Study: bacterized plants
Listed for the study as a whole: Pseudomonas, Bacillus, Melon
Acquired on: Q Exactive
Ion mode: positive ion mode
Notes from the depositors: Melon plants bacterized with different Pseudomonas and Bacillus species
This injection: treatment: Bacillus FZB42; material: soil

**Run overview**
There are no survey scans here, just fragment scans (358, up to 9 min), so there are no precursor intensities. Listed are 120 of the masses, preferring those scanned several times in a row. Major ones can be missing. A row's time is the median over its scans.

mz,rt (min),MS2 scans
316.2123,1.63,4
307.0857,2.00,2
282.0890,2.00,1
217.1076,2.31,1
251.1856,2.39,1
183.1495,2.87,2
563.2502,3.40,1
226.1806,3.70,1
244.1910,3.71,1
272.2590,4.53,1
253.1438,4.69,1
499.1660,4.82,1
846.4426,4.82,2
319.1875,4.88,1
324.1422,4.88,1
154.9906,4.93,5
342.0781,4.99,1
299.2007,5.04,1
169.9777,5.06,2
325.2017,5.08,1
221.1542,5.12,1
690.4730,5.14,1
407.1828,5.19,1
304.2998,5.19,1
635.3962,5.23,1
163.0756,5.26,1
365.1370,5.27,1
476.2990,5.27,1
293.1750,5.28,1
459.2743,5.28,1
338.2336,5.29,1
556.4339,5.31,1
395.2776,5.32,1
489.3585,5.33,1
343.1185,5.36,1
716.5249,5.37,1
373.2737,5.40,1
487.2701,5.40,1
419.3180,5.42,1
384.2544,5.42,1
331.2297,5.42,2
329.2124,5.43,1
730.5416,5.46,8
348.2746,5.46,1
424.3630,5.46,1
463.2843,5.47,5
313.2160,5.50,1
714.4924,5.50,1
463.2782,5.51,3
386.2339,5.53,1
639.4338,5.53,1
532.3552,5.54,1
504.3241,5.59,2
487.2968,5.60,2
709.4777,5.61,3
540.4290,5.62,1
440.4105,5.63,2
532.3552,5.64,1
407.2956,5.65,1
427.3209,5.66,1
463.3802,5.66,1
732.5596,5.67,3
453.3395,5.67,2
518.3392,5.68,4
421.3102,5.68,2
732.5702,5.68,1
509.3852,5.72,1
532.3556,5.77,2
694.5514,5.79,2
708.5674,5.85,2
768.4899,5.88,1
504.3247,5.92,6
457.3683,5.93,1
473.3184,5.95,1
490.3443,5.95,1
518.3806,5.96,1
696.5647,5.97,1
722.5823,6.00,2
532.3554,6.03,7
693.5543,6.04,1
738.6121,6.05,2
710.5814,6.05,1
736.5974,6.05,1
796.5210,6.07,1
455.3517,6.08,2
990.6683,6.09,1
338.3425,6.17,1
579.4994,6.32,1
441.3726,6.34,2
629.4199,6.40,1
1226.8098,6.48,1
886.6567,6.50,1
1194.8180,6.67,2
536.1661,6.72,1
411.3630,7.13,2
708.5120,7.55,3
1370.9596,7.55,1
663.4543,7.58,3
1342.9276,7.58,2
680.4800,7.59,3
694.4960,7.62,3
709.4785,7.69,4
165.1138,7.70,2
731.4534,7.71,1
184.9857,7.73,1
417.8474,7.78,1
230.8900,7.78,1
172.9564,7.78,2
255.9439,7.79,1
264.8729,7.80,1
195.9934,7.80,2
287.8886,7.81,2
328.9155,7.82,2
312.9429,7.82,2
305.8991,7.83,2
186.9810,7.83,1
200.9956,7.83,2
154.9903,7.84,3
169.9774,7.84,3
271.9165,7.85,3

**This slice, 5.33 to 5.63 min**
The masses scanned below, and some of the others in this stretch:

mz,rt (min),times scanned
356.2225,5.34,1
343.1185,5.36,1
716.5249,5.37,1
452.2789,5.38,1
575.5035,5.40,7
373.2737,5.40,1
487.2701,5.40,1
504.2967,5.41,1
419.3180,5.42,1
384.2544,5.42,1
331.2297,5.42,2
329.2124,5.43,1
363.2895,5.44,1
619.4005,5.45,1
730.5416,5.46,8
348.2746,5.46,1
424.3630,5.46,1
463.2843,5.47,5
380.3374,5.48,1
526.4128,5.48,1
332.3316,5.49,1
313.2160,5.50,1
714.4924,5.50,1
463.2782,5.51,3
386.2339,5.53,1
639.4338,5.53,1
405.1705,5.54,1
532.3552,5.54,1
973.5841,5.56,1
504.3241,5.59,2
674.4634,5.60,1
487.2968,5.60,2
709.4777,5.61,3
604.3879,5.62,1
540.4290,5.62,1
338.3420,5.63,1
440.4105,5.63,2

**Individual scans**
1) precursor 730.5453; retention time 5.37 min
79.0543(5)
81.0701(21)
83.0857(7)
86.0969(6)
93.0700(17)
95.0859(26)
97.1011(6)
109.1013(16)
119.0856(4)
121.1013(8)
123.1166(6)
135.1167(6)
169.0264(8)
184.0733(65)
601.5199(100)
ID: Ion C40H77NO8P+, likely [M+H]+ of C40H76NO8P; structure open. Likely class: Glycerophospholipids.
Fragment ions:
  m/z 79.0543 C6H7+
  m/z 81.0701 C6H9+
  m/z 83.0857 C6H11+
  m/z 86.0969 C5H12N+
  m/z 93.0700 C7H9+
  m/z 95.0859 C7H11+
  m/z 97.1011 C7H13+
  m/z 109.1013 C8H13+
  m/z 119.0856 C9H11+
  m/z 121.1013 C9H13+
  m/z 123.1166 C9H15+
  m/z 135.1167 C10H15+
  m/z 169.0264 C4H10O5P+
  m/z 184.0733 C5H15NO4P+
  m/z 601.5199 C39H69O4+
Ranked candidates for C40H73O8P [M+NH4]+:
  CCC=CCC=CCC=CCCCCCCCC(=O)OC(COC(=O)CCCCCCCCCCCCCCCCC)COP(=O)(O)OC 0.19
  other 0.81

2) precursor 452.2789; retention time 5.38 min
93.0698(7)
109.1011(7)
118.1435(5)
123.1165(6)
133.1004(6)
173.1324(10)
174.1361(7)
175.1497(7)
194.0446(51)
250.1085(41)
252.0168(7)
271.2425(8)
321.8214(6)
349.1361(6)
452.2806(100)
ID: Ion formula probably C23H43KNO5+. This ion alone may not settle the call.

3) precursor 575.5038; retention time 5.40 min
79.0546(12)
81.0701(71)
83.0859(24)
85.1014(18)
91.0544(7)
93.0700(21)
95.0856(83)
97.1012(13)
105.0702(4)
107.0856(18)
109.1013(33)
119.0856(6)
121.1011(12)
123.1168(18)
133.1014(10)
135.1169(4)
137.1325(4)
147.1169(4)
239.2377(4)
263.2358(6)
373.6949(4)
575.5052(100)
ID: Ion formula probably C37H67O4+. This spectrum alone may not be enough to confirm it.
Fragment ions:
  m/z 79.0546 C6H7+
  m/z 81.0701 C6H9+
  m/z 83.0859 C6H11+
  m/z 85.1014 C6H13+
  m/z 91.0544 C7H7+
  m/z 93.0700 C7H9+
  m/z 95.0856 C7H11+
  m/z 97.1012 C7H13+
  m/z 105.0702 C8H9+
  m/z 107.0856 C8H11+
  m/z 109.1013 C8H13+
  m/z 119.0856 C9H11+
  m/z 121.1011 C9H13+
  m/z 123.1168 C9H15+
  m/z 133.1014 C10H13+
  m/z 135.1169 C10H15+
  m/z 137.1325 C10H17+
  m/z 147.1169 C11H15+
  m/z 239.2377 C16H31O+
  m/z 263.2358 C18H31O+
  m/z 575.5052 C37H67O4+ precursor

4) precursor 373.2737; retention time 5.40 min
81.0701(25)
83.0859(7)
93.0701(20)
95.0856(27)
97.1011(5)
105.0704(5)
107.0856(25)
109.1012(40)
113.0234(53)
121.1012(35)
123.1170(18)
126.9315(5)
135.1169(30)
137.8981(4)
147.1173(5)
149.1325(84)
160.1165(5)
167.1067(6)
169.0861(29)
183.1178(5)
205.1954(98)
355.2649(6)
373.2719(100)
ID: Ion formula probably C24H37O3+.
Fragment ions:
  m/z 81.0701 C6H9+
  m/z 83.0859 C6H11+
  m/z 93.0701 C7H9+
  m/z 95.0856 C7H11+
  m/z 97.1011 C7H13+
  m/z 105.0704 C8H9+
  m/z 107.0856 C8H11+
  m/z 109.1012 C8H13+
  m/z 113.0234 C5H5O3+
  m/z 121.1012 C9H13+
  m/z 123.1170 C9H15+
  m/z 135.1169 C10H15+
  m/z 147.1173 C11H15+
  m/z 149.1325 C11H17+
  m/z 167.1067 C10H15O2+
  m/z 169.0861 C9H13O3+
  m/z 183.1178 C14H15+
  m/z 205.1954 C15H25+
  m/z 355.2649 C24H35O2+
  m/z 373.2719 C24H37O3+ precursor
Ranked candidates for C24H36O3 [M+H]+:
  CC(C)=CCCC(C)=CCCC(C)=CCOCC(O)COc1ccccc1 0.10
  COc1cc(C)cc(OCC=C(C)CCC=C(C)CCC=C(C)C)c1OC 0.08
  other 0.82

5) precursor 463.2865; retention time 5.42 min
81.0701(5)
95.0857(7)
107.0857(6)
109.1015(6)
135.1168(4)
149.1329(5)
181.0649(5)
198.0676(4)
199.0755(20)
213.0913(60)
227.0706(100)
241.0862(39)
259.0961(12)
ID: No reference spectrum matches. Candidate ion formulas, none certain: C30H39O4+, score 0.27. Fragments with one fitting formula: 149.1329 C11H17+, 109.1015 C8H13+, 107.0857 C8H11+, 95.0857 C7H11+.

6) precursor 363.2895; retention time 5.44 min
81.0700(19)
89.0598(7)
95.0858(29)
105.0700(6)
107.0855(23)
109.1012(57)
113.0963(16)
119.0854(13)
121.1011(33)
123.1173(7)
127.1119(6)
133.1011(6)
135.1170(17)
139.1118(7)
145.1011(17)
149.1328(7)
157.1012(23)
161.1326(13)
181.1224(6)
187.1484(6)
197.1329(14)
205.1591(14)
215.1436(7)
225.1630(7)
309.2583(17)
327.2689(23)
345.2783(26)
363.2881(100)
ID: The ion is C23H39O3+.
Fragment ions:
  m/z 81.0700 C6H9+
  m/z 95.0858 C7H11+
  m/z 105.0700 C8H9+
  m/z 107.0855 C8H11+
  m/z 109.1012 C8H13+
  m/z 113.0963 C7H13O+
  m/z 119.0854 C9H11+
  m/z 121.1011 C9H13+
  m/z 123.1173 C9H15+
  m/z 127.1119 C8H15O+
  m/z 133.1011 C10H13+
  m/z 135.1170 C10H15+
  m/z 139.1118 C9H15O+
  m/z 145.1011 C11H13+
  m/z 149.1328 C11H17+
  m/z 157.1012 C12H13+
  m/z 161.1326 C12H17+
  m/z 181.1224 C11H17O2+
  m/z 187.1484 C14H19+
  m/z 197.1329 C15H17+
  m/z 205.1591 C14H21O+
  m/z 309.2583 C23H33+
  m/z 327.2689 C23H35O+
  m/z 345.2783 C23H37O2+
  m/z 363.2881 C23H39O3+ precursor

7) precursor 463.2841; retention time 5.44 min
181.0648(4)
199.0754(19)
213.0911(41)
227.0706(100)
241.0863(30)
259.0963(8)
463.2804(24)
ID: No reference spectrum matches. Candidate ion formulas, none certain: C30H39O4+, score 0.36; C23H44O7P+, score 0.24.

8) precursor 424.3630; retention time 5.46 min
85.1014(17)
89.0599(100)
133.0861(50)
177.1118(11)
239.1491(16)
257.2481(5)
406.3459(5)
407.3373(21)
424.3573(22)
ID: Likely Laureth-5, CCCCCCCCCCCCOCCOCCOCCOCCOCCO or a close isomer (C22H46O6, [M+NH4]+). Likely class: Organooxygen compounds.
Fragment ions:
  m/z 85.1014 C6H13+
  m/z 239.1491 C10H23O6+
  m/z 407.3373 C22H47O6+

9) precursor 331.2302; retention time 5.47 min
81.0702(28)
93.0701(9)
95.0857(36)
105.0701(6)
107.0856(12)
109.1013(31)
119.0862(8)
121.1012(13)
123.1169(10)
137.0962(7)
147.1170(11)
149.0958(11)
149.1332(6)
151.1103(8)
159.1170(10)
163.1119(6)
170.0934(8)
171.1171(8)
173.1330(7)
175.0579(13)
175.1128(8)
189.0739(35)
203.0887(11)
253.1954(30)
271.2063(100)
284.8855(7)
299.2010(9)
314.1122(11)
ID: Ion formula probably C21H31O3+.
Fragment ions:
  m/z 81.0702 C6H9+
  m/z 93.0701 C7H9+
  m/z 95.0857 C7H11+
  m/z 105.0701 C8H9+
  m/z 107.0856 C8H11+
  m/z 109.1013 C8H13+
  m/z 119.0862 C9H11+
  m/z 121.1012 C9H13+
  m/z 123.1169 C9H15+
  m/z 137.0962 C9H13O+
  m/z 147.1170 C11H15+
  m/z 149.0958 C10H13O+
  m/z 149.1332 C11H17+
  m/z 159.1170 C12H15+
  m/z 163.1119 C11H15O+
  m/z 171.1171 C13H15+
  m/z 173.1330 C13H17+
  m/z 175.1128 C12H15O+
  m/z 253.1954 C19H25+
  m/z 271.2063 C19H27O+
  m/z 299.2010 C20H27O2+

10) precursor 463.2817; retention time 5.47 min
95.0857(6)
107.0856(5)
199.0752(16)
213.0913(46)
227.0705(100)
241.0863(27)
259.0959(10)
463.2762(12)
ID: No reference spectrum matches. Candidate ion formulas, none certain: C23H44O7P+, score 0.27; C25H39N2O6+, score 0.17. Fragments with one fitting formula: 95.0857 C7H11+.

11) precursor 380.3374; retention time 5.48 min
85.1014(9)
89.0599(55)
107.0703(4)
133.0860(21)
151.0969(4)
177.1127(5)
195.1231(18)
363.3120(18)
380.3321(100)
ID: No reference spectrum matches. No formula scored well. Neutral losses: NH3 to 363.3120. Fragments with one fitting formula: 107.0703 C4H11O3+, 89.0599 C4H9O2+, 85.1014 C6H13+.

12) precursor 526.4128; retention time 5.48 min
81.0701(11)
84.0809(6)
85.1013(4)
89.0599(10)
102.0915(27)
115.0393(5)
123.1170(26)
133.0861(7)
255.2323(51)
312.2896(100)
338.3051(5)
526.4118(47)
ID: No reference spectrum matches. Candidate ion formulas, none certain: C30H56NO6+, score 0.62. Under C30H56NO6+: assigned ions: 338.3051 C21H40NO2+, 312.2896 C19H38NO2+, 255.2323 C16H31O2+, 123.1170 C9H15+, 115.0393 C5H7O3+, 85.1013 C6H13+, 81.0701 C6H9+.

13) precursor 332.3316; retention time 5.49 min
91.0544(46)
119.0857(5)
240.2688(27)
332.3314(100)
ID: Likely Benzyl-dimethyl-tetradecylammonium, CCCCCCCCCCCCCC[N+](C)(C)Cc1ccccc1 or a close isomer (C23H42N, [M]+). Likely class: Benzene and substituted derivatives.
Fragment ions:
  m/z 91.0544 C7H7+
  m/z 119.0857 C9H11+
  m/z 240.2688 C16H34N+
  m/z 332.3314 C23H42N+ precursor

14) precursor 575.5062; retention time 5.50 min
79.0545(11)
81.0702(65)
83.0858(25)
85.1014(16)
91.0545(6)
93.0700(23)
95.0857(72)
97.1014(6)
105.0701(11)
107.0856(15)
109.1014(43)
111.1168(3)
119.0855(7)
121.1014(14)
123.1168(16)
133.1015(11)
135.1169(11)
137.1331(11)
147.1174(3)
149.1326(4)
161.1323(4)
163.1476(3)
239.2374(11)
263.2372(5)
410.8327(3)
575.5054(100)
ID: Ion formula probably C37H67O4+. This spectrum alone may not be enough to confirm it.
Fragment ions:
  m/z 79.0545 C6H7+
  m/z 81.0702 C6H9+
  m/z 83.0858 C6H11+
  m/z 85.1014 C6H13+
  m/z 91.0545 C7H7+
  m/z 93.0700 C7H9+
  m/z 95.0857 C7H11+
  m/z 97.1014 C7H13+
  m/z 105.0701 C8H9+
  m/z 107.0856 C8H11+
  m/z 109.1014 C8H13+
  m/z 111.1168 C8H15+
  m/z 119.0855 C9H11+
  m/z 121.1014 C9H13+
  m/z 123.1168 C9H15+
  m/z 133.1015 C10H13+
  m/z 135.1169 C10H15+
  m/z 137.1331 C10H17+
  m/z 147.1174 C11H15+
  m/z 149.1326 C11H17+
  m/z 161.1323 C12H17+
  m/z 163.1476 C12H19+
  m/z 239.2374 C16H31O+
  m/z 263.2372 C18H31O+
  m/z 575.5054 C37H67O4+ precursor

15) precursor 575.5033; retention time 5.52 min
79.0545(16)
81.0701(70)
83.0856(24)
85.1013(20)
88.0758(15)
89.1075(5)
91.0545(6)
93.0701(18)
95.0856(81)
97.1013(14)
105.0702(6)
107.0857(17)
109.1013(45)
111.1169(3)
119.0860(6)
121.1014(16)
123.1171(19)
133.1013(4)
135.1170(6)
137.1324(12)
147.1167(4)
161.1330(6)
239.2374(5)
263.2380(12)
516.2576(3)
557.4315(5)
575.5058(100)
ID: Ion formula probably C37H67O4+. This spectrum alone may not be enough to confirm it.
Fragment ions:
  m/z 79.0545 C6H7+
  m/z 81.0701 C6H9+
  m/z 83.0856 C6H11+
  m/z 85.1013 C6H13+
  m/z 91.0545 C7H7+
  m/z 93.0701 C7H9+
  m/z 95.0856 C7H11+
  m/z 97.1013 C7H13+
  m/z 105.0702 C8H9+
  m/z 107.0857 C8H11+
  m/z 109.1013 C8H13+
  m/z 111.1169 C8H15+
  m/z 119.0860 C9H11+
  m/z 121.1014 C9H13+
  m/z 123.1171 C9H15+
  m/z 133.1013 C10H13+
  m/z 135.1170 C10H15+
  m/z 137.1324 C10H17+
  m/z 147.1167 C11H15+
  m/z 161.1330 C12H17+
  m/z 239.2374 C16H31O+
  m/z 263.2380 C18H31O+
  m/z 575.5058 C37H67O4+ precursor

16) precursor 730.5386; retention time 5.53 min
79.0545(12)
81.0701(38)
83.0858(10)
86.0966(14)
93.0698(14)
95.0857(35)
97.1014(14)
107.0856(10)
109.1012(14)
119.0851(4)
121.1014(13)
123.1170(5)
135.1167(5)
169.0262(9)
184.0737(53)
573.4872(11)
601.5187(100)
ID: The ion is C40H77NO8P+. Likely class: Glycerophospholipids.
Fragment ions:
  m/z 79.0545 C6H7+
  m/z 81.0701 C6H9+
  m/z 83.0858 C6H11+
  m/z 86.0966 C5H12N+
  m/z 93.0698 C7H9+
  m/z 95.0857 C7H11+
  m/z 97.1014 C7H13+
  m/z 107.0856 C8H11+
  m/z 109.1012 C8H13+
  m/z 119.0851 C9H11+
  m/z 121.1014 C9H13+
  m/z 123.1170 C9H15+
  m/z 135.1167 C10H15+
  m/z 169.0262 C4H10O5P+
  m/z 184.0737 C5H15NO4P+
  m/z 573.4872 C37H65O4+
  m/z 601.5187 C39H69O4+

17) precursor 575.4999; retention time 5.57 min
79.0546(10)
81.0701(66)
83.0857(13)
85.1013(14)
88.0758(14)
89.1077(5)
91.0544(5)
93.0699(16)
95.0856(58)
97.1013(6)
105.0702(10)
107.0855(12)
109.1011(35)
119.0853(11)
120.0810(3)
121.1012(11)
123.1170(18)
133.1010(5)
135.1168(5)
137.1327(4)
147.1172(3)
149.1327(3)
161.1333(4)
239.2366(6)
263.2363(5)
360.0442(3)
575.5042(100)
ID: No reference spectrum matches. Candidate ion formulas, none certain: C32H67N2O6+, score 0.37. Fragments with one fitting formula: 161.1333 C12H17+, 137.1327 C10H17+, 135.1168 C10H15+, 133.1010 C10H13+, 123.1170 C9H15+, 121.1012 C9H13+, 109.1011 C8H13+, 107.0855 C8H11+, 105.0702 C8H9+, 97.1013 C7H13+, 95.0856 C7H11+, 93.0699 C7H9+, 91.0544 C7H7+, 89.1077 C4H13N2+, 88.0758 C4H10NO+, 85.1013 C6H13+, 83.0857 C6H11+, 81.0701 C6H9+, 79.0546 C6H7+.

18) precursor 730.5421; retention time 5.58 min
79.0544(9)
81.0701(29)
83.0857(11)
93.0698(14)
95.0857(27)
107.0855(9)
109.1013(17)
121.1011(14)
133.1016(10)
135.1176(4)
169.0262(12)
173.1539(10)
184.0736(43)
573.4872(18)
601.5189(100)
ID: Ion C40H77NO8P+, likely [M+H]+ of C40H76NO8P; structure open. Likely class: Glycerophospholipids.
Fragment ions:
  m/z 79.0544 C6H7+
  m/z 81.0701 C6H9+
  m/z 83.0857 C6H11+
  m/z 93.0698 C7H9+
  m/z 95.0857 C7H11+
  m/z 107.0855 C8H11+
  m/z 109.1013 C8H13+
  m/z 121.1011 C9H13+
  m/z 133.1016 C10H13+
  m/z 135.1176 C10H15+
  m/z 169.0262 C4H10O5P+
  m/z 173.1539 C10H21O2+
  m/z 184.0736 C5H15NO4P+
  m/z 573.4872 C37H65O4+
  m/z 601.5189 C39H69O4+
Ranked candidates for C40H73O8P [M+NH4]+:
  CCC=CCC=CCC=CCCCCCCCC(=O)OC(COC(=O)CCCCCCCCCCCCCCCCC)COP(=O)(O)OC 0.19
  other 0.81

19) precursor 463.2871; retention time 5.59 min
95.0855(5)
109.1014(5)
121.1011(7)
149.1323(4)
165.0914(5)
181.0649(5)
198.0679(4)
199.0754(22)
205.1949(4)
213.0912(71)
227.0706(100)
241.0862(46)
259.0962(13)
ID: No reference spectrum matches. Candidate ion formulas, none certain: C30H39O4+, score 0.23. Fragments with one fitting formula: 121.1011 C9H13+, 109.1014 C8H13+.

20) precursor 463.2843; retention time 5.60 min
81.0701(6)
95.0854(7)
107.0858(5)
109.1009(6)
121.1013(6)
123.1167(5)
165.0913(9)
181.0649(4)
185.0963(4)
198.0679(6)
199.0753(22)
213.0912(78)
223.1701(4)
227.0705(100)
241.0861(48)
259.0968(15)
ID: Likely siloxane background ion. A better scan would help confirm this.

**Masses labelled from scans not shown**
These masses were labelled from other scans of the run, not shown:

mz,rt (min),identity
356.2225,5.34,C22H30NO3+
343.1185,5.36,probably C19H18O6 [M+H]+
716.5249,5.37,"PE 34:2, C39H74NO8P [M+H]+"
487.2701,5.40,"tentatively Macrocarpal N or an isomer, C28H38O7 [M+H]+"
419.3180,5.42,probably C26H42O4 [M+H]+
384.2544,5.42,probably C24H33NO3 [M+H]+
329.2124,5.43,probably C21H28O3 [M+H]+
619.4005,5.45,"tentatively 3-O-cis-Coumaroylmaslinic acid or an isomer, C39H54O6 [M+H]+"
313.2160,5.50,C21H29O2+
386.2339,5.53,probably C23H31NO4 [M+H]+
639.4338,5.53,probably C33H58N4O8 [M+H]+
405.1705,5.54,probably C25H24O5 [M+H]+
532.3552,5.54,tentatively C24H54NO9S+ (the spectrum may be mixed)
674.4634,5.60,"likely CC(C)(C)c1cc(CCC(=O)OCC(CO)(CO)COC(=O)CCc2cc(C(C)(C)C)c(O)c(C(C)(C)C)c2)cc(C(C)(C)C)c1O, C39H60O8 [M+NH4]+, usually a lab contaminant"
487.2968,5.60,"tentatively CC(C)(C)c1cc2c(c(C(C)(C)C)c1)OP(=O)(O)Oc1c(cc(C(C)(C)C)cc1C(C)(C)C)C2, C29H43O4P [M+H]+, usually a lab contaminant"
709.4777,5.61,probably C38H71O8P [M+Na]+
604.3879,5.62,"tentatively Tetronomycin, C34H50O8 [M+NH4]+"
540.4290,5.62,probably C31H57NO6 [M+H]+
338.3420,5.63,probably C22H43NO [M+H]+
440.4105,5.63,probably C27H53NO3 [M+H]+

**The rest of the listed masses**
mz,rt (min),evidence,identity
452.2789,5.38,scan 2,tentatively C23H43KNO5+
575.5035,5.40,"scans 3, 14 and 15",tentatively C37H67O4+
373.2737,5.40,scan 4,tentatively C24H37O3+
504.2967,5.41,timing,probably [M+NH4]+ of the molecule that gives 487.2701 (tentatively Macrocarpal N or an isomer)
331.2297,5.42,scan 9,tentatively C21H31O3+
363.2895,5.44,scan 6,C23H39O3+
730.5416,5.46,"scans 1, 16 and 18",probably C40H76NO8P [M+H]+
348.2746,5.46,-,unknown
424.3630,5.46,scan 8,"likely Laureth-5 or an isomer, C22H46O6 [M+NH4]+, usually a lab contaminant"
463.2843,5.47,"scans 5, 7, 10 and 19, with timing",probably [M+2Na-H]+ of the molecule that gives 419.3180 (C26H42O4)
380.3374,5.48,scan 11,unknown
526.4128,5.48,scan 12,unknown
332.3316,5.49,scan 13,"likely Benzyl-dimethyl-tetradecylammonium or an isomer, C23H42N [M]+, usually a lab contaminant"
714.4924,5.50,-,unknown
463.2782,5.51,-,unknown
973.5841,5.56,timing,"probably [2M+H]+ of the molecule that gives 487.2968 (C29H43O4P), usually a lab contaminant"
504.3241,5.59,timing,"probably [M+NH4]+ of the molecule that gives 487.2968 (C29H43O4P), usually a lab contaminant"

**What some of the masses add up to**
- At 5.40 min, 2 masses probably come from one molecule, tentatively Macrocarpal N or an isomer (C28H38O7): 487.2701 [M+H]+ and 504.2967 [M+NH4]+.
- At 5.42 min, 2 masses probably come from one molecule, C26H42O4: 419.3180 [M+H]+ and 463.2843 [M+2Na-H]+.
- At 5.60 min, 3 masses probably come from one molecule, tentatively CC(C)(C)c1cc2c(c(C(C)(C)C)c1)OP(=O)(O)Oc1c(cc(C(C)(C)C)cc1C(C)(C)C)C2 (C29H43O4P), usually a lab contaminant: 487.2968 [M+H]+, 504.3241 [M+NH4]+ and 973.5841 [2M+H]+.